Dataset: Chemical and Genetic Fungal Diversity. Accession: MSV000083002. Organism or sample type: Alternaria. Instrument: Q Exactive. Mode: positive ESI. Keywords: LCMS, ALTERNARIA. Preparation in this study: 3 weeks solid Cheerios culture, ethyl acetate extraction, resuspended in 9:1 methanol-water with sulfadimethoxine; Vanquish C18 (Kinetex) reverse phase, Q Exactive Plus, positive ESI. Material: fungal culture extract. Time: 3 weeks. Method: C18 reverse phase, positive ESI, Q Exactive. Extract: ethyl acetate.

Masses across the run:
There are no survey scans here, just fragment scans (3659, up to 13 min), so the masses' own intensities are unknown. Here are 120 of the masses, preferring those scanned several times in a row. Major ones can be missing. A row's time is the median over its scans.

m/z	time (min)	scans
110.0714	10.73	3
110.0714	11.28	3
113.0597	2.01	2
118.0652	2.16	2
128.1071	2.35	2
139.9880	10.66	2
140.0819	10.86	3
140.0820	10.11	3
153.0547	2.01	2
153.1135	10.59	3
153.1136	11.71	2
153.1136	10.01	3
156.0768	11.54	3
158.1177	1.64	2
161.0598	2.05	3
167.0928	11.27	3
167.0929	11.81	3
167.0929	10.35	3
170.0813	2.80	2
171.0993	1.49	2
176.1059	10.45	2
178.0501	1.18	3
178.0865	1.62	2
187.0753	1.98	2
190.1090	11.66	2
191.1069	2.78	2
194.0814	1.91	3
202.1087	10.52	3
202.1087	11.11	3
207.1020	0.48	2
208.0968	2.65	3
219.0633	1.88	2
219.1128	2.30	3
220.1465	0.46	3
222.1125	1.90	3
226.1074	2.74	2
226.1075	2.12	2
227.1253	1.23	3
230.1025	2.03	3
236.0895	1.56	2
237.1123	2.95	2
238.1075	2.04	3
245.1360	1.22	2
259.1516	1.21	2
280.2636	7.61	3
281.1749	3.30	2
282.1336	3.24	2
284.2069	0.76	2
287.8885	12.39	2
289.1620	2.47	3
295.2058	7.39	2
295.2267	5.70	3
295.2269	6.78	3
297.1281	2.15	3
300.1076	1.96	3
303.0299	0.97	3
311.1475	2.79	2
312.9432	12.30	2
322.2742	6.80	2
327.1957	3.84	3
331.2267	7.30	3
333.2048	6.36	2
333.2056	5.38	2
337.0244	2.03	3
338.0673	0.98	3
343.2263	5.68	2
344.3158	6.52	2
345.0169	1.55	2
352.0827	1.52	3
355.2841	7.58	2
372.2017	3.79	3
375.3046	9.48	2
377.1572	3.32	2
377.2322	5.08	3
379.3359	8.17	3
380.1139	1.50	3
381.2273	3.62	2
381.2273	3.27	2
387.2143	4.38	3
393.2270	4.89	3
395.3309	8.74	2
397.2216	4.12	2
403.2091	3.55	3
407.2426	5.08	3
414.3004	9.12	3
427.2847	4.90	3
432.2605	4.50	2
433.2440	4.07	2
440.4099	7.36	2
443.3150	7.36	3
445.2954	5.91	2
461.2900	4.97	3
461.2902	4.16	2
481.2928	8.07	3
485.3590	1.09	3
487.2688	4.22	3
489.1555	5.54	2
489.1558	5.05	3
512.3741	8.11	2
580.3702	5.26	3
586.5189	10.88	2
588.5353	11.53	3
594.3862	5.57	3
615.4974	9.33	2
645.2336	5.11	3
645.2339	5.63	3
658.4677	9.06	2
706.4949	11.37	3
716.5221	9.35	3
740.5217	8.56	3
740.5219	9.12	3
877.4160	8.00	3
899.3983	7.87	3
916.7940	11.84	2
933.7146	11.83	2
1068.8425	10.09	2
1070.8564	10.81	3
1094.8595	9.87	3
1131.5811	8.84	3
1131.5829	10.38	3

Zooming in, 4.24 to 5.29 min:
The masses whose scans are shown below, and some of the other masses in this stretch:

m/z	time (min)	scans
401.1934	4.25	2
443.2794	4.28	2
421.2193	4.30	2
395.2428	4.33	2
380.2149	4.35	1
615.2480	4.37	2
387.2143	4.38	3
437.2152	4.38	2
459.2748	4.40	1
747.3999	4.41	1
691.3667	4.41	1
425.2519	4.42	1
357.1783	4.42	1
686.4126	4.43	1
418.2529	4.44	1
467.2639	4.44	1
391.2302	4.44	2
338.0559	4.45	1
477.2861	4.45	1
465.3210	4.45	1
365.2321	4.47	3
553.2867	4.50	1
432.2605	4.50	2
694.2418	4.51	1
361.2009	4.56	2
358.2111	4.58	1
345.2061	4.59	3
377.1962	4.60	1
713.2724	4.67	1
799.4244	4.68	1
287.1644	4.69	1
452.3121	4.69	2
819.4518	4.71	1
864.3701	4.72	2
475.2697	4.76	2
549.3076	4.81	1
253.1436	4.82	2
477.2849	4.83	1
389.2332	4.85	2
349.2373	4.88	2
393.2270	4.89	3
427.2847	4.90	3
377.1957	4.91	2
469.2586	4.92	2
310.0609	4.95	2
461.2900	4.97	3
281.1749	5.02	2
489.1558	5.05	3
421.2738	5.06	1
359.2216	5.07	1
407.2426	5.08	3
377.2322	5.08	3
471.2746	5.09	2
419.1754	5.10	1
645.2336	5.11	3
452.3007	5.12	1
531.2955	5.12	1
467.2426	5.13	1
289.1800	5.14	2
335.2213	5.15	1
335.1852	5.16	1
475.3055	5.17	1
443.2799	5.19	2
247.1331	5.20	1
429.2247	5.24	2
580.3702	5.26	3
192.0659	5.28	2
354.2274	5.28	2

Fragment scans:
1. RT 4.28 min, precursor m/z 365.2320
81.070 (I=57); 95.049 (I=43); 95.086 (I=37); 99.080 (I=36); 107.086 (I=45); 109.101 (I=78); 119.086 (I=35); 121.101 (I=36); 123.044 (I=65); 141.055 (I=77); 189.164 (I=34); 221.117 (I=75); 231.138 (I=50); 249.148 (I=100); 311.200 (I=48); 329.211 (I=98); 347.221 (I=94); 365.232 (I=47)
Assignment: Composition C21H33O5+; not identified further. (p = 1.00). Likely class: Prenol lipids.
Peaks:
  365.232 C21H33O5+ precursor
  347.221 C21H31O4+ loss of H2O
  329.211 C21H29O3+ loss of 2 H2O
  311.200 C21H27O2+ loss of 3 H2O
  249.148 C15H21O3+ loss of C6H12O2
  231.138 C15H19O2+ loss of C6H14O3
  221.117 C13H17O3+ loss of C8H16O2
  189.164 C14H21+ loss of C7H12O5
  141.055 C7H9O3+
  123.044 C7H7O2+
  121.101 C9H13+
  119.086 C9H11+
  109.101 C8H13+
  107.086 C8H11+
  99.080 C6H11O+
  95.086 C7H11+
  95.049 C6H7O+
  81.070 C6H9+

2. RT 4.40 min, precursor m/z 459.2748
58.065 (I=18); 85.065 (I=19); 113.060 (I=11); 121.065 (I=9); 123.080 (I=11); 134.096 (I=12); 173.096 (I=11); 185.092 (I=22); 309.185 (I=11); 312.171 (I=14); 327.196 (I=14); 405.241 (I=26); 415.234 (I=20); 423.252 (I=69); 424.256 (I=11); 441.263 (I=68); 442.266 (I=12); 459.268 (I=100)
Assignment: Fragments with one fitting formula: 134.096 C9H12N+, 123.080 C8H11O+, 121.065 C8H9O+, 113.060 C6H9O2+, 85.065 C5H9O+, 58.065 C3H8N+.

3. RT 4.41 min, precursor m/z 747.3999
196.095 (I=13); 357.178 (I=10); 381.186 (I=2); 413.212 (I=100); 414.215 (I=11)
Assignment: Ranked ion formulas (unconfirmed): C46H55N2O7+, score 0.12.

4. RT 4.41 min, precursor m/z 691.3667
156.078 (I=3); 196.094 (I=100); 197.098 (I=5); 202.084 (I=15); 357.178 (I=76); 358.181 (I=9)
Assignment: Ion formula probably C36H52N4NaO8+. (p = 0.67). Likely class: Carboxylic acids and derivatives.
Peaks:
  202.084 C10H13NNaO2+
  196.094 C8H15NNaO3+

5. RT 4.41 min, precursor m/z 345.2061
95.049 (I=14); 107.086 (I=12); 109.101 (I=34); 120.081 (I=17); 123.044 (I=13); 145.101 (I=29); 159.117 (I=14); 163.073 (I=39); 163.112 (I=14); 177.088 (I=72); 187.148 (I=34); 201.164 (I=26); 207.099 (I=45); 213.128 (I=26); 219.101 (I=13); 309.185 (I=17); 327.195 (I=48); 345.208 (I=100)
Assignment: Neutral losses: H2O to 327.195, 2 H2O to 309.185. Fragments with one fitting formula: 163.112 C11H15O+, 159.117 C12H15+, 145.101 C11H13+, 123.044 C7H7O2+, 120.081 C8H10N+, 109.101 C8H13+, 107.086 C8H11+, 95.049 C6H7O+. Often a marker: 120.081 (phenylalanine immonium); isomers are possible.

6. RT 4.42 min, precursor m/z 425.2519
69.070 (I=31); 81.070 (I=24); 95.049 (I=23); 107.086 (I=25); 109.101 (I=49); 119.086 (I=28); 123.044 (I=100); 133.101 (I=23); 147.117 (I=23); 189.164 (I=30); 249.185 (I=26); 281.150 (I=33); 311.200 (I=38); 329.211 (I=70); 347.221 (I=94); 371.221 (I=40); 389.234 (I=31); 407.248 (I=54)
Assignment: Neutral losses: 3 H2O to 371.221. Fragments with one fitting formula: 147.117 C11H15+, 133.101 C10H13+, 123.044 C7H7O2+, 119.086 C9H11+, 109.101 C8H13+, 107.086 C8H11+, 95.049 C6H7O+, 81.070 C6H9+, 69.070 C5H9+.

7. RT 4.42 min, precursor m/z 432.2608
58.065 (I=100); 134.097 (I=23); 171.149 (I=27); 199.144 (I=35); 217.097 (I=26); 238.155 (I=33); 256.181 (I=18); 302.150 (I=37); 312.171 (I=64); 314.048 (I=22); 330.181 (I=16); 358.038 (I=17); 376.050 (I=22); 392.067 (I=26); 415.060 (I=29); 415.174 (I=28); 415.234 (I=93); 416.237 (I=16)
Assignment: [M+NH4]+ of C22H30N4O4; a weak lead is Tentoxin, CC(C)CC1NC(=O)C(C)N(C)C(=O)CNC(=O)C(=Cc2ccccc2)N(C)C1=O or something close to it. (p = 0.65). Likely class: Carboxylic acids and derivatives.
Peaks:
  415.234 C22H31N4O4+ loss of NH3
  330.181 C18H24N3O3+ loss of C4H10N2O
  312.171 C18H22N3O2+ loss of C4H12N2O2
  302.150 C16H20N3O3+ loss of C6H14N2O
  256.181 C16H22N3+ loss of C6H12N2O4
  238.155 C12H20N3O2+ loss of C10H14N2O2
  217.097 C12H13N2O2+
  199.144 C10H19N2O2+
  171.149 C9H19N2O+
  134.097 C9H12N+
  58.065 C3H8N+

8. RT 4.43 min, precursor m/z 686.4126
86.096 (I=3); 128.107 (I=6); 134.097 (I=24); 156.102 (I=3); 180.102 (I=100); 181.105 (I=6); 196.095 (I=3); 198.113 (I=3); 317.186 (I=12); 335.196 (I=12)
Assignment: Likely formula C18H26N2O4 ([2M+NH4]+, ion C36H56N5O8+). (p = 0.93). Likely class: Carboxylic acids and derivatives. Another ion of the same compound would help confirm this.
Peaks:
  335.196 C18H27N2O4+
  317.186 C18H25N2O3+
  180.102 C10H14NO2+
  134.097 C9H12N+
  128.107 C7H14NO+

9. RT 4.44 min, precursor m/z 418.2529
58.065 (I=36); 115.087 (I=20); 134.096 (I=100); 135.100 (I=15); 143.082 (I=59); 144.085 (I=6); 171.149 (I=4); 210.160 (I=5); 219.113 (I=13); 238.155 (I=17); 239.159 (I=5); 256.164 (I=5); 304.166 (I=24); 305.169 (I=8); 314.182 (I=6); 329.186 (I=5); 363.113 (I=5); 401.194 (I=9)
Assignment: Fragments with one fitting formula: 143.082 C6H11N2O2+, 134.096 C9H12N+, 115.087 C5H11N2O+, 58.065 C3H8N+.

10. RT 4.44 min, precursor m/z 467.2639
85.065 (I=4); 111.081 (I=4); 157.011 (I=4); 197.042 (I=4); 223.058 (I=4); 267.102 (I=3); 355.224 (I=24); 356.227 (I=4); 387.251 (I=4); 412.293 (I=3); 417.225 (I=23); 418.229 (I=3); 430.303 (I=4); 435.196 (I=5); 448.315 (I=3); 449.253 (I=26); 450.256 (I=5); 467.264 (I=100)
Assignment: Likely formula C23H40O8 ([M+Na]+, ion C23H40NaO8+). (p = 0.92).
Peaks:
  467.264 C23H40NaO8+ precursor
  387.251 C22H36NaO4+ loss of CH4O4
  223.058 C9H12NaO5+
  197.042 C7H10NaO5+
  157.011 C4H6NaO5+
  111.081 C7H11O+
  85.065 C5H9O+

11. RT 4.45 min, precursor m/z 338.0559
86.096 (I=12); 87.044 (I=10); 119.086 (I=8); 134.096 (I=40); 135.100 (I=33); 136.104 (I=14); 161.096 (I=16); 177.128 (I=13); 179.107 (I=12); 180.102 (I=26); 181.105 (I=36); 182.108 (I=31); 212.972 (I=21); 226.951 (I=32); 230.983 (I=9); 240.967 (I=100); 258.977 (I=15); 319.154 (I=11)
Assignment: Reads as inorganic or metal-containing ion. A better scan would help confirm this. (p = 0.78)

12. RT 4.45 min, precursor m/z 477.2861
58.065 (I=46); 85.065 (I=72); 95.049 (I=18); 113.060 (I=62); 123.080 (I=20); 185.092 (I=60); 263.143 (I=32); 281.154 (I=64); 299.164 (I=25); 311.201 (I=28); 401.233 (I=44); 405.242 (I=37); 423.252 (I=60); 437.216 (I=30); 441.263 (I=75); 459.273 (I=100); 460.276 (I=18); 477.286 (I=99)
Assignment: Likely formula C27H40O7 ([M+H]+, ion C27H41O7+). (p = 0.76).
Peaks:
  477.286 C27H41O7+ precursor
  459.273 C27H39O6+ loss of H2O
  441.263 C27H37O5+ loss of 2 H2O
  423.252 C27H35O4+ loss of 3 H2O
  405.242 C27H33O3+
  401.233 C24H33O5+ loss of C3H8O2
  311.201 C21H27O2+ loss of C6H14O5
  299.164 C19H23O3+ loss of C8H18O4
  123.080 C8H11O+
  113.060 C6H9O2+
  95.049 C6H7O+
  85.065 C5H9O+

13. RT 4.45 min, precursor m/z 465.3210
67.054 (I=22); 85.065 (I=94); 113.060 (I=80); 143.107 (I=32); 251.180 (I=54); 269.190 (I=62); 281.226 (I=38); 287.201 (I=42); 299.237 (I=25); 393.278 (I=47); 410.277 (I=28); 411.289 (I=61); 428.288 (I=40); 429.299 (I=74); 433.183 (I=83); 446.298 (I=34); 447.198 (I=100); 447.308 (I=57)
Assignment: Likely formula C27H44O6 ([M+H]+, ion C27H45O6+). (p = 0.81).
Peaks:
  429.299 C27H41O4+ loss of 2 H2O
  411.289 C27H39O3+ loss of 3 H2O
  393.278 C27H37O2+
  299.237 C21H31O+ loss of C6H14O5
  287.201 C19H27O2+ loss of C8H18O4
  251.180 C19H23+
  143.107 C8H15O2+
  113.060 C6H9O2+
  85.065 C5H9O+
  67.054 C5H7+

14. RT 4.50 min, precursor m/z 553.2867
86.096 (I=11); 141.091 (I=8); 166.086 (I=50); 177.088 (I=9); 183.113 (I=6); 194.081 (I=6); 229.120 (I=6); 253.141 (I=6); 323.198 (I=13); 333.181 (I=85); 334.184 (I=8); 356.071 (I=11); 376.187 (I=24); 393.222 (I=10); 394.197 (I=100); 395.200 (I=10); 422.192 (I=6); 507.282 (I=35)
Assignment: Neutral losses: CH2O2 to 507.282. Fragments with one fitting formula: 141.091 C8H13O2+, 86.096 C5H12N+.

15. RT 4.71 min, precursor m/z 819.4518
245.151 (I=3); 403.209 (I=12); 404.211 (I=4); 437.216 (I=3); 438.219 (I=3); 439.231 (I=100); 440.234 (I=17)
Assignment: Composition C42H68NaO14+; not identified further. (p = 0.97).
Peaks:
  403.209 C21H32NaO6+

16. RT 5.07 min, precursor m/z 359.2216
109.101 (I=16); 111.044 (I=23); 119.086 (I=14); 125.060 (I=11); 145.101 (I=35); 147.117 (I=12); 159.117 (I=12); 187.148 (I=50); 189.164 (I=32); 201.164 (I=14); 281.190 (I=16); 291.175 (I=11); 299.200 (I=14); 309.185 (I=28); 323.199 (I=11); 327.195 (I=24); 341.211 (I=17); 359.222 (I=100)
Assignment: Composition C22H31O4+; not identified further. (p = 1.00). Likely class: Prenol lipids.
Peaks:
  359.222 C22H31O4+ precursor
  341.211 C22H29O3+ loss of H2O
  327.195 C21H27O3+ loss of CH4O
  309.185 C21H25O2+
  299.200 C20H27O2+ loss of C2H4O2
  291.175 C21H23O+
  281.190 C20H25O+ loss of C2H6O3
  201.164 C15H21+ loss of C7H10O4
  189.164 C14H21+ loss of C8H10O4
  187.148 C14H19+ loss of C8H12O4
  159.117 C12H15+
  147.117 C11H15+
  145.101 C11H13+
  125.060 C7H9O2+
  119.086 C9H11+
  111.044 C6H7O2+
  109.101 C8H13+

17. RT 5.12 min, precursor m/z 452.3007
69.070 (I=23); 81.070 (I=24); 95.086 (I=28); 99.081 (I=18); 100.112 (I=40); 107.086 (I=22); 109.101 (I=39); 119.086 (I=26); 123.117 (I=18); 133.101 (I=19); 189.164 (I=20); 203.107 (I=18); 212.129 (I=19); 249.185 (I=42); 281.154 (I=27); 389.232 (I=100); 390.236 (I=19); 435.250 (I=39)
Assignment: Composition C25H42NO6+; not identified further. (p = 1.00).
Peaks:
  389.232 C23H33O5+
  249.185 C16H25O2+
  212.129 C11H18NO3+
  203.107 C13H15O2+
  189.164 C14H21+
  133.101 C10H13+
  123.117 C9H15+
  119.086 C9H11+
  109.101 C8H13+
  107.086 C8H11+
  99.081 C6H11O+
  95.086 C7H11+
  81.070 C6H9+
  69.070 C5H9+

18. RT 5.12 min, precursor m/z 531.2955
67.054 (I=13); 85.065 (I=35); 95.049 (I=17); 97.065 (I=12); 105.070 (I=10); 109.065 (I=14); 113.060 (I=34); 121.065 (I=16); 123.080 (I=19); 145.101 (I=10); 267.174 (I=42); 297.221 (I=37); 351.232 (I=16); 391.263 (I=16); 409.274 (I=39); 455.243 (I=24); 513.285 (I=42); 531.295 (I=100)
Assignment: Composition C30H43O8+; not identified further. (p = 0.98).
Peaks:
  531.295 C30H43O8+ precursor
  513.285 C30H41O7+ loss of H2O
  455.243 C27H35O6+ loss of C3H8O2
  409.274 C27H37O3+ loss of C3H6O5
  391.263 C27H35O2+ loss of C3H8O6
  351.232 C24H31O2+ loss of C6H12O6
  297.221 C21H29O+
  267.174 C19H23O+
  145.101 C11H13+
  123.080 C8H11O+
  121.065 C8H9O+
  113.060 C6H9O2+
  109.065 C7H9O+
  105.070 C8H9+
  97.065 C6H9O+
  95.049 C6H7O+
  85.065 C5H9O+
  67.054 C5H7+

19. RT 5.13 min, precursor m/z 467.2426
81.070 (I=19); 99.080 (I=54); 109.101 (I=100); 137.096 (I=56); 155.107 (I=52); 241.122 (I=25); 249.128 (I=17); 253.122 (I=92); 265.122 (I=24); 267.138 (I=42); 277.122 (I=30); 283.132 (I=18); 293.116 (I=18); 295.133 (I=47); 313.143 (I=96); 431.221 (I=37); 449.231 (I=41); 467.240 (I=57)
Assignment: Ion formula probably C28H35O6+. (p = 0.78).
Peaks:
  467.240 C28H35O6+ precursor
  449.231 C28H33O5+ loss of H2O
  431.221 C28H31O4+ loss of 2 H2O
  313.143 C19H21O4+ loss of C9H14O2
  295.133 C19H19O3+ loss of C9H16O3
  283.132 C18H19O3+ loss of C10H16O3
  277.122 C19H17O2+ loss of C9H18O4
  267.138 C18H19O2+
  265.122 C18H17O2+
  253.122 C17H17O2+
  249.128 C18H17O+
  241.122 C16H17O2+
  155.107 C9H15O2+
  137.096 C9H13O+
  109.101 C8H13+
  99.080 C6H11O+
  81.070 C6H9+

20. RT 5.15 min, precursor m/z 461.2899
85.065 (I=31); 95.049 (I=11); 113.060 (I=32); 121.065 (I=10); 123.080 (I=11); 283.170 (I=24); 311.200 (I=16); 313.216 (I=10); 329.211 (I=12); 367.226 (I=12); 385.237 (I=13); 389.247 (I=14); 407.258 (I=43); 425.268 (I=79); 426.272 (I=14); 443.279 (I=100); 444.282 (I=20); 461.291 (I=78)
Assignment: Composition C27H41O6+; not identified further. (p = 1.00).
Peaks:
  461.291 C27H41O6+ precursor
  443.279 C27H39O5+ loss of H2O
  425.268 C27H37O4+ loss of 2 H2O
  407.258 C27H35O3+ loss of 3 H2O
  389.247 C27H33O2+
  385.237 C24H33O4+ loss of C3H8O2
  367.226 C24H31O3+
  329.211 C21H29O3+ loss of C6H12O3
  313.216 C21H29O2+ loss of C6H12O4
  311.200 C21H27O2+ loss of C6H14O4
  283.170 C19H23O2+ loss of C8H18O4
  123.080 C8H11O+
  121.065 C8H9O+
  113.060 C6H9O2+
  95.049 C6H7O+
  85.065 C5H9O+

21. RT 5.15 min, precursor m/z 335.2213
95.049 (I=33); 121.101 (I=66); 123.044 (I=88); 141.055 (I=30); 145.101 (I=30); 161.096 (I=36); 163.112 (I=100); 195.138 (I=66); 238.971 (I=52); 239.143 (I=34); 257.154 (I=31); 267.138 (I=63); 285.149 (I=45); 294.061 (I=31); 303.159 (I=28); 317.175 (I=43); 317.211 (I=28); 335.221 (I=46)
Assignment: Composition C20H31O4+; not identified further. (p = 0.99).
Peaks:
  335.221 C20H31O4+ precursor
  317.211 C20H29O3+ loss of H2O
  257.154 C17H21O2+
  239.143 C17H19O+
  195.138 C12H19O2+ loss of C8H12O2
  163.112 C11H15O+ loss of C9H16O3
  161.096 C11H13O+ loss of C9H18O3
  145.101 C11H13+ loss of C9H18O4
  141.055 C7H9O3+ loss of C13H22O
  123.044 C7H7O2+
  121.101 C9H13+
  95.049 C6H7O+

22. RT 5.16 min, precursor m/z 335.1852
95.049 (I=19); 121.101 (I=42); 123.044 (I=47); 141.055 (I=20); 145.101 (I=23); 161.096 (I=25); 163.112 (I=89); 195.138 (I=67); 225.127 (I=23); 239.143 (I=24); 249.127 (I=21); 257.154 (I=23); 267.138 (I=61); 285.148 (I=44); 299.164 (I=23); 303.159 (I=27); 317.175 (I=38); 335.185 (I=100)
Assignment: Composition C19H27O5+; not identified further. (p = 1.00).
Peaks:
  335.185 C19H27O5+ precursor
  317.175 C19H25O4+ loss of H2O
  303.159 C18H23O4+ loss of CH4O
  299.164 C19H23O3+ loss of 2 H2O
  285.148 C18H21O3+
  267.138 C18H19O2+
  257.154 C17H21O2+ loss of C2H6O3
  249.127 C18H17O+
  239.143 C17H19O+
  225.127 C16H17O+
  195.138 C12H19O2+ loss of C7H8O3
  163.112 C11H15O+ loss of C8H12O4
  161.096 C11H13O+ loss of C8H14O4
  145.101 C11H13+ loss of C8H14O5
  141.055 C7H9O3+ loss of C12H18O2
  123.044 C7H7O2+
  121.101 C9H13+
  95.049 C6H7O+

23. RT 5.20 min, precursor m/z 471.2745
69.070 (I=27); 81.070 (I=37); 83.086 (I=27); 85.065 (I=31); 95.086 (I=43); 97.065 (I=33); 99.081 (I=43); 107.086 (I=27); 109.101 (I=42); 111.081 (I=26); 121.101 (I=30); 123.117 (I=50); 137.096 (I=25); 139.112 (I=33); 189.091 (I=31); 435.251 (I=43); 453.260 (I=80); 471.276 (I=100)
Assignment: Composition C28H39O6+; not identified further. (p = 0.97).
Peaks:
  471.276 C28H39O6+ precursor
  189.091 C12H13O2+
  139.112 C9H15O+
  137.096 C9H13O+
  123.117 C9H15+
  121.101 C9H13+
  111.081 C7H11O+
  109.101 C8H13+
  107.086 C8H11+
  99.081 C6H11O+
  97.065 C6H9O+
  95.086 C7H11+
  85.065 C5H9O+
  83.086 C6H11+
  81.070 C6H9+
  69.070 C5H9+

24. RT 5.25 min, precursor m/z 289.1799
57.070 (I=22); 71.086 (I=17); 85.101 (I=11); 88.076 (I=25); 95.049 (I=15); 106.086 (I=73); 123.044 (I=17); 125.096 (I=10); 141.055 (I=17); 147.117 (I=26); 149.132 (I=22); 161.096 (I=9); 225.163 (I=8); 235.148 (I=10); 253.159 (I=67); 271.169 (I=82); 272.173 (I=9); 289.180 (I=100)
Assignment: Likely formula C18H24O3 ([M+H]+, ion C18H25O3+). (p = 0.92).
Peaks:
  289.180 C18H25O3+ precursor
  271.169 C18H23O2+ loss of H2O
  253.159 C18H21O+ loss of 2 H2O
  235.148 C18H19+ loss of 3 H2O
  225.163 C17H21+ loss of CH2O2 + H2O
  161.096 C11H13O+ loss of C7H12O2
  149.132 C11H17+ loss of C7H8O3
  147.117 C11H15+ loss of C7H10O3
  141.055 C7H9O3+ loss of C11H16
  125.096 C8H13O+ loss of C10H12O2
  123.044 C7H7O2+ loss of C11H18O
  95.049 C6H7O+ loss of C12H18O2
  85.101 C6H13+
  71.086 C5H11+
  57.070 C4H9+
Ranked candidates for C18H24O3 [M+H]+:
  CC12CCC3C4CC(O)C(=O)C=C4CCC3C1CCC2=O 0.08
  CC12CCC3C(CCC4=CC(=O)CC(O)C43)C1CCC2=O 0.06
  CC12CCC3C(CCC4=CC(=O)C5OC5C43)C1CCC2O 0.04
  none of these 0.82

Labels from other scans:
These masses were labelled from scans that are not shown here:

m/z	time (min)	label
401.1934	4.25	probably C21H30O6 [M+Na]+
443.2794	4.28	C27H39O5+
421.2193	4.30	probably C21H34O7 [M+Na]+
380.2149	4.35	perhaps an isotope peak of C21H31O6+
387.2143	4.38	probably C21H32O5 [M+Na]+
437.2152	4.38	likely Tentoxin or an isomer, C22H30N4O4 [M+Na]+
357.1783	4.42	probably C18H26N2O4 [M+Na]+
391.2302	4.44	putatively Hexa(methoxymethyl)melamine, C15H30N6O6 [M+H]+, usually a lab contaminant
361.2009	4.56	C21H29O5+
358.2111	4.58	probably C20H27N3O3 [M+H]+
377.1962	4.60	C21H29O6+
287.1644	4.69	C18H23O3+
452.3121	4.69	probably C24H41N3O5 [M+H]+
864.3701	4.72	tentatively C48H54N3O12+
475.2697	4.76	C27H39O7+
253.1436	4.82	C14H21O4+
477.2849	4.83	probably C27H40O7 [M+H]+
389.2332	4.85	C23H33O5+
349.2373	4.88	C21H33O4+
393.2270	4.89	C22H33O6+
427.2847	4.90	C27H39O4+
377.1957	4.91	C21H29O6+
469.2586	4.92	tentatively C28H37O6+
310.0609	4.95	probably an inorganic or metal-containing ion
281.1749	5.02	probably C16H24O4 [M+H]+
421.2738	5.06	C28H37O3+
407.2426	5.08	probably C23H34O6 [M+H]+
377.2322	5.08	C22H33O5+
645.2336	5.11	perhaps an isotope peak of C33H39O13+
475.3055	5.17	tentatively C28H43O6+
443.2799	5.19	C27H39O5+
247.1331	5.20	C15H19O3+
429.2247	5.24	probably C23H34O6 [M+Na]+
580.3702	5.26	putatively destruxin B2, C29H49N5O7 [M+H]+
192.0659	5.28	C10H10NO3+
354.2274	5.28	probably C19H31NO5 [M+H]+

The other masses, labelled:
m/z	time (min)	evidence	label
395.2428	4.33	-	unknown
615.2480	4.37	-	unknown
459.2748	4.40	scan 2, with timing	probably [M+H-H2O]+ of the molecule that gives 477.2861 (C27H40O7)
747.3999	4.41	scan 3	unknown
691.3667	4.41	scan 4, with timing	probably [2M+Na]+ of the molecule that gives 357.1783 (C18H26N2O4)
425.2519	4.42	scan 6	unknown
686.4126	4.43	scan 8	probably C18H26N2O4 [2M+NH4]+
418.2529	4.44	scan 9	unknown
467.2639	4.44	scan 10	probably C23H40O8 [M+Na]+
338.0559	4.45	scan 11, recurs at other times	probably an inorganic or metal-containing ion (perhaps background, or a peak's tail)
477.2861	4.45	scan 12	probably C27H40O7 [M+H]+
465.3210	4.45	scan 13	probably C27H44O6 [M+H]+
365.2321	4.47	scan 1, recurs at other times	C21H33O5+ (perhaps background, or a peak's tail)
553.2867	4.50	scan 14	unknown
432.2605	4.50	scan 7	tentatively Tentoxin or an isomer, C22H30N4O4 [M+NH4]+
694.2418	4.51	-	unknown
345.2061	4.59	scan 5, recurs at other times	unknown (perhaps background, or a peak's tail)
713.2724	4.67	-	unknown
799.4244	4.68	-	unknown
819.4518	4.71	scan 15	C42H68NaO14+
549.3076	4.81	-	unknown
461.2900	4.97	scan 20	C27H41O6+
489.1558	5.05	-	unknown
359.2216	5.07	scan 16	C22H31O4+
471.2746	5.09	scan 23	C28H39O6+
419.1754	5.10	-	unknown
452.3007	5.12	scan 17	C25H42NO6+
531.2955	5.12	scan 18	C30H43O8+
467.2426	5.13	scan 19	tentatively C28H35O6+
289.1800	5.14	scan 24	probably C18H24O3 [M+H]+
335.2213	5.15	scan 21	C20H31O4+
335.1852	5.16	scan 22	C19H27O5+

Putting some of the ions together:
- At 4.42 min, 2 masses probably come from one molecule, C18H26N2O4: 357.1783 [M+Na]+ and 691.3667 [2M+Na]+.
- At 4.45 min, 2 masses probably come from one molecule, C27H40O7: 477.2861 [M+H]+ and 459.2748 [M+H-H2O]+.